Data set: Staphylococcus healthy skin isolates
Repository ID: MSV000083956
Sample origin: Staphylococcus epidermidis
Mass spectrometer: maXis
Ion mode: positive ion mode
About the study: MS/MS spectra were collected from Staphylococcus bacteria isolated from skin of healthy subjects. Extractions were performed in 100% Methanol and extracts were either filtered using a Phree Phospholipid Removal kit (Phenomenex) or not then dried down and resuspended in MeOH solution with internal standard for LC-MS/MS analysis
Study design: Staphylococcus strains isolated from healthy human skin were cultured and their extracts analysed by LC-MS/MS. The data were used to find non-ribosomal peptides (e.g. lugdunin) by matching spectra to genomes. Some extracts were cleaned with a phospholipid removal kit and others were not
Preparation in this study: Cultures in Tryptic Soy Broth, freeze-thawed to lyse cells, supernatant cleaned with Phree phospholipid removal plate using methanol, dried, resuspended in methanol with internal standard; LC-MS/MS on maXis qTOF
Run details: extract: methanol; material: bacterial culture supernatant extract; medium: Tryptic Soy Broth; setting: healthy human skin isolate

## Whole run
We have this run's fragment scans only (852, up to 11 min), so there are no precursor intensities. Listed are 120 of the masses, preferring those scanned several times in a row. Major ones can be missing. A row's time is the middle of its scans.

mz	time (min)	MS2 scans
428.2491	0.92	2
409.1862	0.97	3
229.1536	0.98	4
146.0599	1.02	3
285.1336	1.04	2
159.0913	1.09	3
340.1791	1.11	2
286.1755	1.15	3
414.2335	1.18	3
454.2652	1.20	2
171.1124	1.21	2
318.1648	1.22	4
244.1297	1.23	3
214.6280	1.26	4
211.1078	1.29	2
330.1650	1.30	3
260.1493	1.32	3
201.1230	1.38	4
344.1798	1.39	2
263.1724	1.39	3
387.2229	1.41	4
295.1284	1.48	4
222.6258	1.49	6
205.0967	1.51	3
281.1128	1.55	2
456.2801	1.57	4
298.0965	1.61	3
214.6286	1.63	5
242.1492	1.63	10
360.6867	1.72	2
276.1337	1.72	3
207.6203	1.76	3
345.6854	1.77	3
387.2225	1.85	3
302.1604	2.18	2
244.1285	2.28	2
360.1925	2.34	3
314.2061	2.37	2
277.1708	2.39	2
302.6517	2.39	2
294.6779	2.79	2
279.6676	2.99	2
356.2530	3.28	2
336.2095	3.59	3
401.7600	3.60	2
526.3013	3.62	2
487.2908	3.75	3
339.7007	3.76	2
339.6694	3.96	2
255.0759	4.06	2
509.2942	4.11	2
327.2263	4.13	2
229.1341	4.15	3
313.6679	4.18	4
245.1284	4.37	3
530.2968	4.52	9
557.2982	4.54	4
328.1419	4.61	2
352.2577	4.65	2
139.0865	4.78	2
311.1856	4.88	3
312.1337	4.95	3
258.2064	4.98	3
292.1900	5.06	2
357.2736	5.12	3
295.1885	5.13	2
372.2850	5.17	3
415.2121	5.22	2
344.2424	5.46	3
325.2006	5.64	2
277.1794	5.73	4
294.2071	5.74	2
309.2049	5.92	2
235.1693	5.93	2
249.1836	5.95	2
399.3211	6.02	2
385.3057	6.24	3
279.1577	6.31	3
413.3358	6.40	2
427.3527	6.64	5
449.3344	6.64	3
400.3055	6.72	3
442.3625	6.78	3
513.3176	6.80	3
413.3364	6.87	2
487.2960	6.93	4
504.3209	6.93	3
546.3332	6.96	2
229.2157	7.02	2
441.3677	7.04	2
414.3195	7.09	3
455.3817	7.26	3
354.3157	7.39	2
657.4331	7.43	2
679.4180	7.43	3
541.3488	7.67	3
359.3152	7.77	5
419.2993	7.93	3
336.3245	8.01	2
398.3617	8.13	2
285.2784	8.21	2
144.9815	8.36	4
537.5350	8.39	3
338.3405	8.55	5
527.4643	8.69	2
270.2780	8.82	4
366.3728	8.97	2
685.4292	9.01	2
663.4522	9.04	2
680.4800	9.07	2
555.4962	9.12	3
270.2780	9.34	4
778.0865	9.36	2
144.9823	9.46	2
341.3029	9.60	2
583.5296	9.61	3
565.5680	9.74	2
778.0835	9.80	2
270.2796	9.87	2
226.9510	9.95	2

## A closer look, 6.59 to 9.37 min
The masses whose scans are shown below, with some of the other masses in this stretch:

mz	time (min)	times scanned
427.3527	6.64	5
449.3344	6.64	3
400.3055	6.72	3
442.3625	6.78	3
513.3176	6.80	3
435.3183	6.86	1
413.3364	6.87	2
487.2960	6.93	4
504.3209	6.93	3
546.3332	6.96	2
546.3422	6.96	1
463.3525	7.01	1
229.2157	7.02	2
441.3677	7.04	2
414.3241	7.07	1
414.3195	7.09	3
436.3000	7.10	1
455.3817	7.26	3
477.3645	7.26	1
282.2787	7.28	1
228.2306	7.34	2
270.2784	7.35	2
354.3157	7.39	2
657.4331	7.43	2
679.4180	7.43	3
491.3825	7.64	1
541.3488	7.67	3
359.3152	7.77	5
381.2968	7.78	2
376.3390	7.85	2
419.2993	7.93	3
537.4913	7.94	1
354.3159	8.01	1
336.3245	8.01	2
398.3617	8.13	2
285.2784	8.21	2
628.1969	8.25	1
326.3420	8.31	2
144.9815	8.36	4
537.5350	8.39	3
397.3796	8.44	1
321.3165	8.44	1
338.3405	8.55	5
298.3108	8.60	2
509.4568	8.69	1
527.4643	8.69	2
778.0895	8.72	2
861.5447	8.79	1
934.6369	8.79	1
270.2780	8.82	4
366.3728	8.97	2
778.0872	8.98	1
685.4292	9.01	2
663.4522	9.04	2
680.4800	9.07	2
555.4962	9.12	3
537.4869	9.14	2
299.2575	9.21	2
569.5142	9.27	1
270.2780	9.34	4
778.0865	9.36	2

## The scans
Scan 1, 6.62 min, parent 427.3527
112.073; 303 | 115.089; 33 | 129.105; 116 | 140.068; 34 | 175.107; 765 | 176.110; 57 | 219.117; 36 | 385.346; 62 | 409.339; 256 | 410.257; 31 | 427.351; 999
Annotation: Neutral losses: H2O to 409.339. Ion formula probably C24H47N2O4+. This scan alone may not settle the call.

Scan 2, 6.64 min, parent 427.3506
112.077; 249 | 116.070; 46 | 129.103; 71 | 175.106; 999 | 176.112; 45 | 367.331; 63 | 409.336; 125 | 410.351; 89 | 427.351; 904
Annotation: Fragments: 175.106 C7H15N2O3+, 112.077 C6H10NO+. C24H47N2O4+; most likely C24H46N2O4 as [M+H]+. No structure assigned. Likely class: Carboxylic acids and derivatives.
Structure candidates for C24H46N2O4 [M+H]+, most likely first:
CCCCCCCCCCCCCCCCC(=O)NC(CCCNC(C)=O)C(=O)O (in silico) (0.16)
CCCCCCCCCCCCCCCCC(=O)NCCCC(NC(C)=O)C(=O)O (in silico) (0.07)
none of these (0.77)

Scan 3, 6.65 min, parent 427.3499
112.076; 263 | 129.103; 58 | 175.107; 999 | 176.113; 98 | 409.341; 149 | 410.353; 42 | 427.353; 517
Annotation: C24H47N2O4+; most likely C24H46N2O4 as [M+H]+. No structure assigned.
Structure candidates for C24H46N2O4 [M+H]+, most likely first:
CCCCCCCCCCCCCCCCC(=O)NC(CCCNC(C)=O)C(=O)O (in silico) (0.16)
CCCCCCCCCCCCCCCCC(=O)NCCCC(NC(C)=O)C(=O)O (in silico) (0.07)
none of these (0.77)

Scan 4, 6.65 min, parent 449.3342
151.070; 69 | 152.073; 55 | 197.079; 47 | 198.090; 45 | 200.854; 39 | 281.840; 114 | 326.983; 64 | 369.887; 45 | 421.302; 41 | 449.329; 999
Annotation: Comes out with scan 2, and the two masses fit one molecule, C24H46N2O4, as [M+H]+ there and [M+Na]+ here. So this ion is probably C24H46N2NaO4+.

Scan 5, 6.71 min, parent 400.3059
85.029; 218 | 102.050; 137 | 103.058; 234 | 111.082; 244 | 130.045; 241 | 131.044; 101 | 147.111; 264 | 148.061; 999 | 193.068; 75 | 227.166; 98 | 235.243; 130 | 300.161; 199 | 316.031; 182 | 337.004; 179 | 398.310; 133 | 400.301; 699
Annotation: Ion formula probably C22H42NO5+.

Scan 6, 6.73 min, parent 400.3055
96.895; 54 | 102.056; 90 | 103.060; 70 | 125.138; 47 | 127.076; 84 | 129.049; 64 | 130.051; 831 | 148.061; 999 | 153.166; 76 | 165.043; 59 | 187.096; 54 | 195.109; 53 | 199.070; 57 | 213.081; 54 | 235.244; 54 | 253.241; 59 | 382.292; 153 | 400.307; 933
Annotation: C22H42NO5+; most likely C22H41NO5 as [M+H]+. No structure assigned.

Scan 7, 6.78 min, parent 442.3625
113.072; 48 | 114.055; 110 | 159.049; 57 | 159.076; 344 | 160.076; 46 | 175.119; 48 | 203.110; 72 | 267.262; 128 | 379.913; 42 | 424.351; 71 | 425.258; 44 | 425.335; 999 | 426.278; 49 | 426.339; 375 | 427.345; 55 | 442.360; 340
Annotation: Neutral losses: NH3 to 425.335. Ion formula probably C24H48N3O4+.

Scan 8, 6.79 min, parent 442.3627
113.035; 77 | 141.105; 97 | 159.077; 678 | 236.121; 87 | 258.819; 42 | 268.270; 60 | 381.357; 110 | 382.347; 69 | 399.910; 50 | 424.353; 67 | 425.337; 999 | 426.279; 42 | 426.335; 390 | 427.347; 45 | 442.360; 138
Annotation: C24H48N3O4+; most likely C24H47N3O4 as [M+H]+. No structure assigned. Likely class: Carboxylic acids and derivatives.
Structure candidates for C24H47N3O4 [M+H]+, most likely first:
5-(carbamoylamino)-2-(octadecanoylamino)pentanoic acid, CCCCCCCCCCCCCCCCCC(=O)NC(CCCNC(N)=O)C(=O)O (in silico) (0.15)
none of these (0.85)

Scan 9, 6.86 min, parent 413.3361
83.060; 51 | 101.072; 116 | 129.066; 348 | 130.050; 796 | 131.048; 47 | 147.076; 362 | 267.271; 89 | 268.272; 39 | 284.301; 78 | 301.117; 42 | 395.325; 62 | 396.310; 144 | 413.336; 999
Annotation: Neutral losses: NH3 to 396.310. [M+H]+ of C23H44N2O4; a weak lead is N-Stearoyl glutamine, CCCCCCCCCCCCCCCCCC(=O)NC(CCC(N)=O)C(=O)O or something close to it.
Structure candidates for C23H44N2O4 [M+H]+, most likely first:
N-Stearoyl glutamine, CCCCCCCCCCCCCCCCCC(=O)NC(CCC(N)=O)C(=O)O (0.33)
none of these (0.67)

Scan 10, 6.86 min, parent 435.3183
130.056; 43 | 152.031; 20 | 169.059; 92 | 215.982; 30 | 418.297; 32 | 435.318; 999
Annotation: Appears at about the same time as scan 9, and the two masses fit one molecule, C23H44N2O4, as [M+H]+ there and [M+Na]+ here. The ion is then C23H44N2NaO4+.
Structure candidates for C23H44N2O4 [M+Na]+, most likely first:
N-Stearoyl glutamine, CCCCCCCCCCCCCCCCCC(=O)NC(CCC(N)=O)C(=O)O (0.46)
none of these (0.54)

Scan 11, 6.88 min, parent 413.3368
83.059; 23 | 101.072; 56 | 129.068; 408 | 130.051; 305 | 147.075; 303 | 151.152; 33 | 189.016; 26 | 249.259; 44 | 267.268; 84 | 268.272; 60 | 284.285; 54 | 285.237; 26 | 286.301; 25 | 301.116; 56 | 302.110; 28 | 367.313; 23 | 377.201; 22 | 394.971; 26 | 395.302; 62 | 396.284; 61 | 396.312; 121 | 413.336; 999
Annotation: C23H45N2O4+; most likely C23H44N2O4 as [M+H]+. No structure assigned.

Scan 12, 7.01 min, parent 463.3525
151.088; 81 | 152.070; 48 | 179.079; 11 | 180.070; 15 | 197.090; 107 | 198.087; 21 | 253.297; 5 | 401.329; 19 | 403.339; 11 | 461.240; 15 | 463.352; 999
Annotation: C25H48N2NaO4+; most likely C25H48N2O4 as [M+Na]+. No structure assigned. Likely class: Carboxylic acids and derivatives. This ion alone may not settle the call.

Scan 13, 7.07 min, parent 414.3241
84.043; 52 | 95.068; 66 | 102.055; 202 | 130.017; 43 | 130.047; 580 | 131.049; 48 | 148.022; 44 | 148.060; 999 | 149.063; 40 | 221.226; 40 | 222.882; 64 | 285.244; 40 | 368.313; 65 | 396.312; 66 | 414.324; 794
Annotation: Likely Glu-C18:0, CCCCCCCCCCCCCCCCCC(=O)NC(CCC(=O)O)C(=O)O or a close isomer (C23H43NO5, [M+H]+).

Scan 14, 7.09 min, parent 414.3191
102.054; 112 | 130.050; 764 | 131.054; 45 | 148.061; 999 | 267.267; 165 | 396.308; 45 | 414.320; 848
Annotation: Fragments: 148.061 C5H10NO4+, 130.050 C5H8NO3+. Glu-C18:0, CCCCCCCCCCCCCCCCCC(=O)NC(CCC(=O)O)C(=O)O or a close isomer (C23H43NO5, [M+H]+). Likely class: Carboxylic acids and derivatives.

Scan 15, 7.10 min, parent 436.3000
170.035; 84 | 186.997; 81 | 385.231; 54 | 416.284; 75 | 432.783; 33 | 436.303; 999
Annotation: Elutes with scan 14, and the two masses fit one molecule, C23H43NO5, as [M+H]+ there and [M+Na]+ here. So this ion is probably C23H43NNaO5+.

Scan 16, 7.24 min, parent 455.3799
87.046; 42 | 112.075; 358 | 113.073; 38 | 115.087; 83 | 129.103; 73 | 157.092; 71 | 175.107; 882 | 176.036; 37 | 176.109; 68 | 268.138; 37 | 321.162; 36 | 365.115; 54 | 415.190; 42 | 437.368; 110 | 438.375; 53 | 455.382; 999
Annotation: Neutral losses: H2O to 437.368. Low-mass fragments fit 115.087 C5H11N2O+. Tentative formulas, best first: C26H51N2O4+ 0.49. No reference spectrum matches.

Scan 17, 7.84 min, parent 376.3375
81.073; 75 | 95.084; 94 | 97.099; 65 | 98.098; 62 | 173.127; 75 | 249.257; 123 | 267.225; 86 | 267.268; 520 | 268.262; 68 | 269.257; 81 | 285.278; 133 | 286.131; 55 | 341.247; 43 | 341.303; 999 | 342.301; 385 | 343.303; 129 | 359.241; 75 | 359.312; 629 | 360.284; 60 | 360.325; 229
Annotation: Composition C21H46NO4+; not identified further.

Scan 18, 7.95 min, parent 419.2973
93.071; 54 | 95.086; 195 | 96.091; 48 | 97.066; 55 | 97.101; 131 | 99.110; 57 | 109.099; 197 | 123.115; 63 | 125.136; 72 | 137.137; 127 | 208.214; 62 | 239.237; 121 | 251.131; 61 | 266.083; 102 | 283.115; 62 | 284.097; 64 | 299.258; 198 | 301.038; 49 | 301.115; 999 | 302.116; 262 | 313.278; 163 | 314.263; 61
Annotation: Neutral losses: C6H12O6 to 239.237. Low-mass fragments fit 97.101 C7H13+, 95.086 C7H11+, 93.071 C7H9+. No confident formula. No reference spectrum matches.

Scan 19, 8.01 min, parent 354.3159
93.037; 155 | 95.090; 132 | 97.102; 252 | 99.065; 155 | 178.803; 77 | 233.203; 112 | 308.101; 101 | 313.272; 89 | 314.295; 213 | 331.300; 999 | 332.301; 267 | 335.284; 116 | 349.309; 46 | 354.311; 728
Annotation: Low-mass fragments fit 99.065 C3H7N4+, 97.102 C7H13+. No confident formula. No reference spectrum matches.

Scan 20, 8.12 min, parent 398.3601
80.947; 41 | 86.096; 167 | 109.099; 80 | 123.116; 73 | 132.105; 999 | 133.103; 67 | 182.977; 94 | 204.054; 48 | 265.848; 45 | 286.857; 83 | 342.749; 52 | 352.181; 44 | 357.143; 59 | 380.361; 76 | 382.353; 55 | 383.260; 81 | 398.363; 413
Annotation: Ion formula probably C24H48NO3+. This scan alone may not settle the call. Some main peaks are unassigned, so the spectrum may be mixed.

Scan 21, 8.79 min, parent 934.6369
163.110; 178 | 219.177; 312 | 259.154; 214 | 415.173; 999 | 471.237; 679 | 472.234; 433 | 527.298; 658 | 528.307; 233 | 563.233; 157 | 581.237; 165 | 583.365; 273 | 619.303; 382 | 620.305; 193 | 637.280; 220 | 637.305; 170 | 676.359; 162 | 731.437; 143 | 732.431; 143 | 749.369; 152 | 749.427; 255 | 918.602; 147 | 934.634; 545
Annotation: Ion formula probably C56H88NO10+. This scan alone may not settle the call.

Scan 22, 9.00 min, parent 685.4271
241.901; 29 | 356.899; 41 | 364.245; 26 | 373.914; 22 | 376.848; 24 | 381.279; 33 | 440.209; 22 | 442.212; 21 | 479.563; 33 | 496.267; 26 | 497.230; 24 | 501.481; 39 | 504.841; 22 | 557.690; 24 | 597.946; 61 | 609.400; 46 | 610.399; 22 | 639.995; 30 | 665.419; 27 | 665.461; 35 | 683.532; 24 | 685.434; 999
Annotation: Ion formula probably C42H63NaO4P+. This ion alone may not settle the call.

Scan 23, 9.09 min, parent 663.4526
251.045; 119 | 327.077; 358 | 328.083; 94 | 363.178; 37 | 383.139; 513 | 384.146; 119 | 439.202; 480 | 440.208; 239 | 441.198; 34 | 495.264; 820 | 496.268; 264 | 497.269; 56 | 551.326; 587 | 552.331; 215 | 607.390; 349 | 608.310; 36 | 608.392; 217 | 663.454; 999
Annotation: [M+H]+ of Tris(2,4-di-tert-butylphenyl)phosphate (C42H63O4P); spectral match. CC(C)(C)c1cc(C(C)(C)C)ccc1OP(=O)(Oc1ccc(C(C)(C)C)cc1C(C)(C)C)Oc1ccc(C(C)(C)C)cc1C(C)(C)C

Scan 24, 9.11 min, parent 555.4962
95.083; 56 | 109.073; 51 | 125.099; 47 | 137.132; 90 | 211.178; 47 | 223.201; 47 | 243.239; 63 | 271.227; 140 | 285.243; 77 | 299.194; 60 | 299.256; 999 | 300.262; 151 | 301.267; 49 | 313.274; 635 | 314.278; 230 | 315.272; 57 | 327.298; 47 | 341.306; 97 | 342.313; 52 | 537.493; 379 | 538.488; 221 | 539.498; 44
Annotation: C34H67O5+; most likely C34H66O5 as [M+H]+. No structure assigned. Likely class: Glycerolipids.

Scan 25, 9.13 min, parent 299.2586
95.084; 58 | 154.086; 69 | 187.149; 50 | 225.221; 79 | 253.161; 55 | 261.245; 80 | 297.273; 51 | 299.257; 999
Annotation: Ion formula probably C18H35O3+. This scan alone may not settle the call.

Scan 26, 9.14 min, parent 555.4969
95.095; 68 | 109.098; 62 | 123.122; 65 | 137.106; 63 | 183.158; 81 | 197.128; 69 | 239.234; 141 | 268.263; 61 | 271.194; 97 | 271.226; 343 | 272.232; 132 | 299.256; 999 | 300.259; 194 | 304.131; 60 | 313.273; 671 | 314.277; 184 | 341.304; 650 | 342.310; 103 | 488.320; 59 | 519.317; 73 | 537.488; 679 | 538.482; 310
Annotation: C34H67O5+; most likely C34H66O5 as [M+H]+. No structure assigned. Likely class: Glycerolipids.

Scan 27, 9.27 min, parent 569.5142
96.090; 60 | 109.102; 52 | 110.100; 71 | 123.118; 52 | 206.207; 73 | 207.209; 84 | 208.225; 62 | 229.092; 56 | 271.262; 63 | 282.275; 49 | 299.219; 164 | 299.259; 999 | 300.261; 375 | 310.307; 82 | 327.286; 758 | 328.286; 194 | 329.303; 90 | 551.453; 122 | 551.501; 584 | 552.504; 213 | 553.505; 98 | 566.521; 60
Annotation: Neutral losses: H2O to 551.501. Assigned ions: 327.286 C20H39O3+, 299.259 C18H35O3+. Ion formula probably C35H69O5+.

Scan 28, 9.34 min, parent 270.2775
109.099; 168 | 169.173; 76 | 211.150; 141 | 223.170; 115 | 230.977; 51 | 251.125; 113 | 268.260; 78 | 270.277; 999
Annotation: Ion formula probably C17H36NO+. This scan alone may not settle the call.

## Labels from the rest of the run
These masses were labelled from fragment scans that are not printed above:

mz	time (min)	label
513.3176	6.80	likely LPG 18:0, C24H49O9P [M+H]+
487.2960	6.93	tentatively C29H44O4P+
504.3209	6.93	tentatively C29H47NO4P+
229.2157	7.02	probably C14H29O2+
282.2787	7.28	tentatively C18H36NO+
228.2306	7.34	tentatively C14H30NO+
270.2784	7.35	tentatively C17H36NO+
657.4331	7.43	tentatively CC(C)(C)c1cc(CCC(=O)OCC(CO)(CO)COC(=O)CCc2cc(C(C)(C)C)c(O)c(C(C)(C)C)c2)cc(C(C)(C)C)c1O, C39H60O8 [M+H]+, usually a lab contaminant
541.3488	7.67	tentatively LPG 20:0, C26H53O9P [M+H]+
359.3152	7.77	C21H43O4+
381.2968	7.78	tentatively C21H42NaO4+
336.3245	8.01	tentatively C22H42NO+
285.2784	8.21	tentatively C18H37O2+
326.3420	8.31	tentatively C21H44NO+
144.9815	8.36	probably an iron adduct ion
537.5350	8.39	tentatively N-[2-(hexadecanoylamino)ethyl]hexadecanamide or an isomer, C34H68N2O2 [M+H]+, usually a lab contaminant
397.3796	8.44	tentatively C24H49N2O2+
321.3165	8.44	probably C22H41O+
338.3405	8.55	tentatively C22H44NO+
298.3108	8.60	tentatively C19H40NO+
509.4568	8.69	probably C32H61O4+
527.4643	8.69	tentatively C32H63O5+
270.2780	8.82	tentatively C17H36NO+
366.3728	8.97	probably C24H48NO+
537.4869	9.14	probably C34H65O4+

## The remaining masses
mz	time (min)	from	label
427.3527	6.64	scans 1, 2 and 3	probably C24H46N2O4 [M+H]+
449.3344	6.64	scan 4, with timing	probably [M+Na]+ of the molecule that gives 427.3527 (C24H46N2O4)
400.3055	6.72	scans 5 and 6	probably C22H41NO5 [M+H]+
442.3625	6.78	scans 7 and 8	probably C24H47N3O4 [M+H]+
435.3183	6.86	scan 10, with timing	probably [M+Na]+ of the molecule that gives 413.3364 (tentatively N-Stearoyl glutamine or an isomer)
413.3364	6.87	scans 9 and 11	tentatively N-Stearoyl glutamine or an isomer, C23H44N2O4 [M+H]+
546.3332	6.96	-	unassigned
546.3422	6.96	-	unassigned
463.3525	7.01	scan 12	probably C25H48N2O4 [M+Na]+
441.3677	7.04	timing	probably [M+H]+ of the molecule that gives 463.3525 (C25H48N2O4)
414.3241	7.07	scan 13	likely Glu-C18:0 or an isomer, C23H43NO5 [M+H]+
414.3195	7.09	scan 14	Glu-C18:0 or an isomer, C23H43NO5 [M+H]+
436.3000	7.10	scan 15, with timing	probably [M+Na]+ of the molecule that gives 414.3195 (Glu-C18:0 or an isomer)
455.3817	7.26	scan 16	unassigned
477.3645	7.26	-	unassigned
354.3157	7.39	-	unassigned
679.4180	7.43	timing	probably [M+Na]+ of the molecule that gives 657.4331 (C39H60O8), usually a lab contaminant
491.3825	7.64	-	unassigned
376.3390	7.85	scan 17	C21H46NO4+
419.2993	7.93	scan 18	unassigned
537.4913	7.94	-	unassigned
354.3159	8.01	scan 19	unassigned
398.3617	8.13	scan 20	tentatively C24H48NO3+ (the spectrum may be mixed)
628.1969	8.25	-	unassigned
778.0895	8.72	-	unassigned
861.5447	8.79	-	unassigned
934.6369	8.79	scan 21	tentatively C56H88NO10+
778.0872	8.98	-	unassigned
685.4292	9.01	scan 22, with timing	probably [M+Na]+ of the molecule that gives 663.4522 (putatively Tris(2,4-di-tert-butylphenyl)phosphate), usually a lab contaminant
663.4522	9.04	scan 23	putatively Tris(2,4-di-tert-butylphenyl)phosphate, C42H63O4P [M+H]+, usually a lab contaminant
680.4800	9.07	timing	probably [M+NH4]+ of the molecule that gives 663.4522 (putatively Tris(2,4-di-tert-butylphenyl)phosphate), usually a lab contaminant
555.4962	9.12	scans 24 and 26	probably C34H66O5 [M+H]+
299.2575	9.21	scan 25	tentatively C18H35O3+
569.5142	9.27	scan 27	tentatively C35H69O5+
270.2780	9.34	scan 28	tentatively C17H36NO+
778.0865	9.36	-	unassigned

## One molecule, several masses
- At 6.64 min, 2 masses probably come from one molecule, C24H46N2O4: 427.3527 [M+H]+ and 449.3344 [M+Na]+.
- At 6.87 min, 2 masses probably come from one molecule, tentatively N-Stearoyl glutamine or an isomer (C23H44N2O4): 413.3364 [M+H]+ and 435.3183 [M+Na]+.
- At 7.01 min, 2 masses probably come from one molecule, C25H48N2O4: 463.3525 [M+Na]+ and 441.3677 [M+H]+.
- At 7.09 min, 2 masses probably come from one molecule, Glu-C18:0 or an isomer (C23H43NO5): 414.3195 [M+H]+ and 436.3000 [M+Na]+.
- At 7.43 min, 2 masses probably come from one molecule, tentatively CC(C)(C)c1cc(CCC(=O)OCC(CO)(CO)COC(=O)CCc2cc(C(C)(C)C)c(O)c(C(C)(C)C)c2)cc(C(C)(C)C)c1O (C39H60O8), usually a lab contaminant: 657.4331 [M+H]+ and 679.4180 [M+Na]+.
- At 9.04 min, 3 masses probably come from one molecule, putatively Tris(2,4-di-tert-butylphenyl)phosphate (C42H63O4P), usually a lab contaminant: 663.4522 [M+H]+, 685.4292 [M+Na]+ and 680.4800 [M+NH4]+.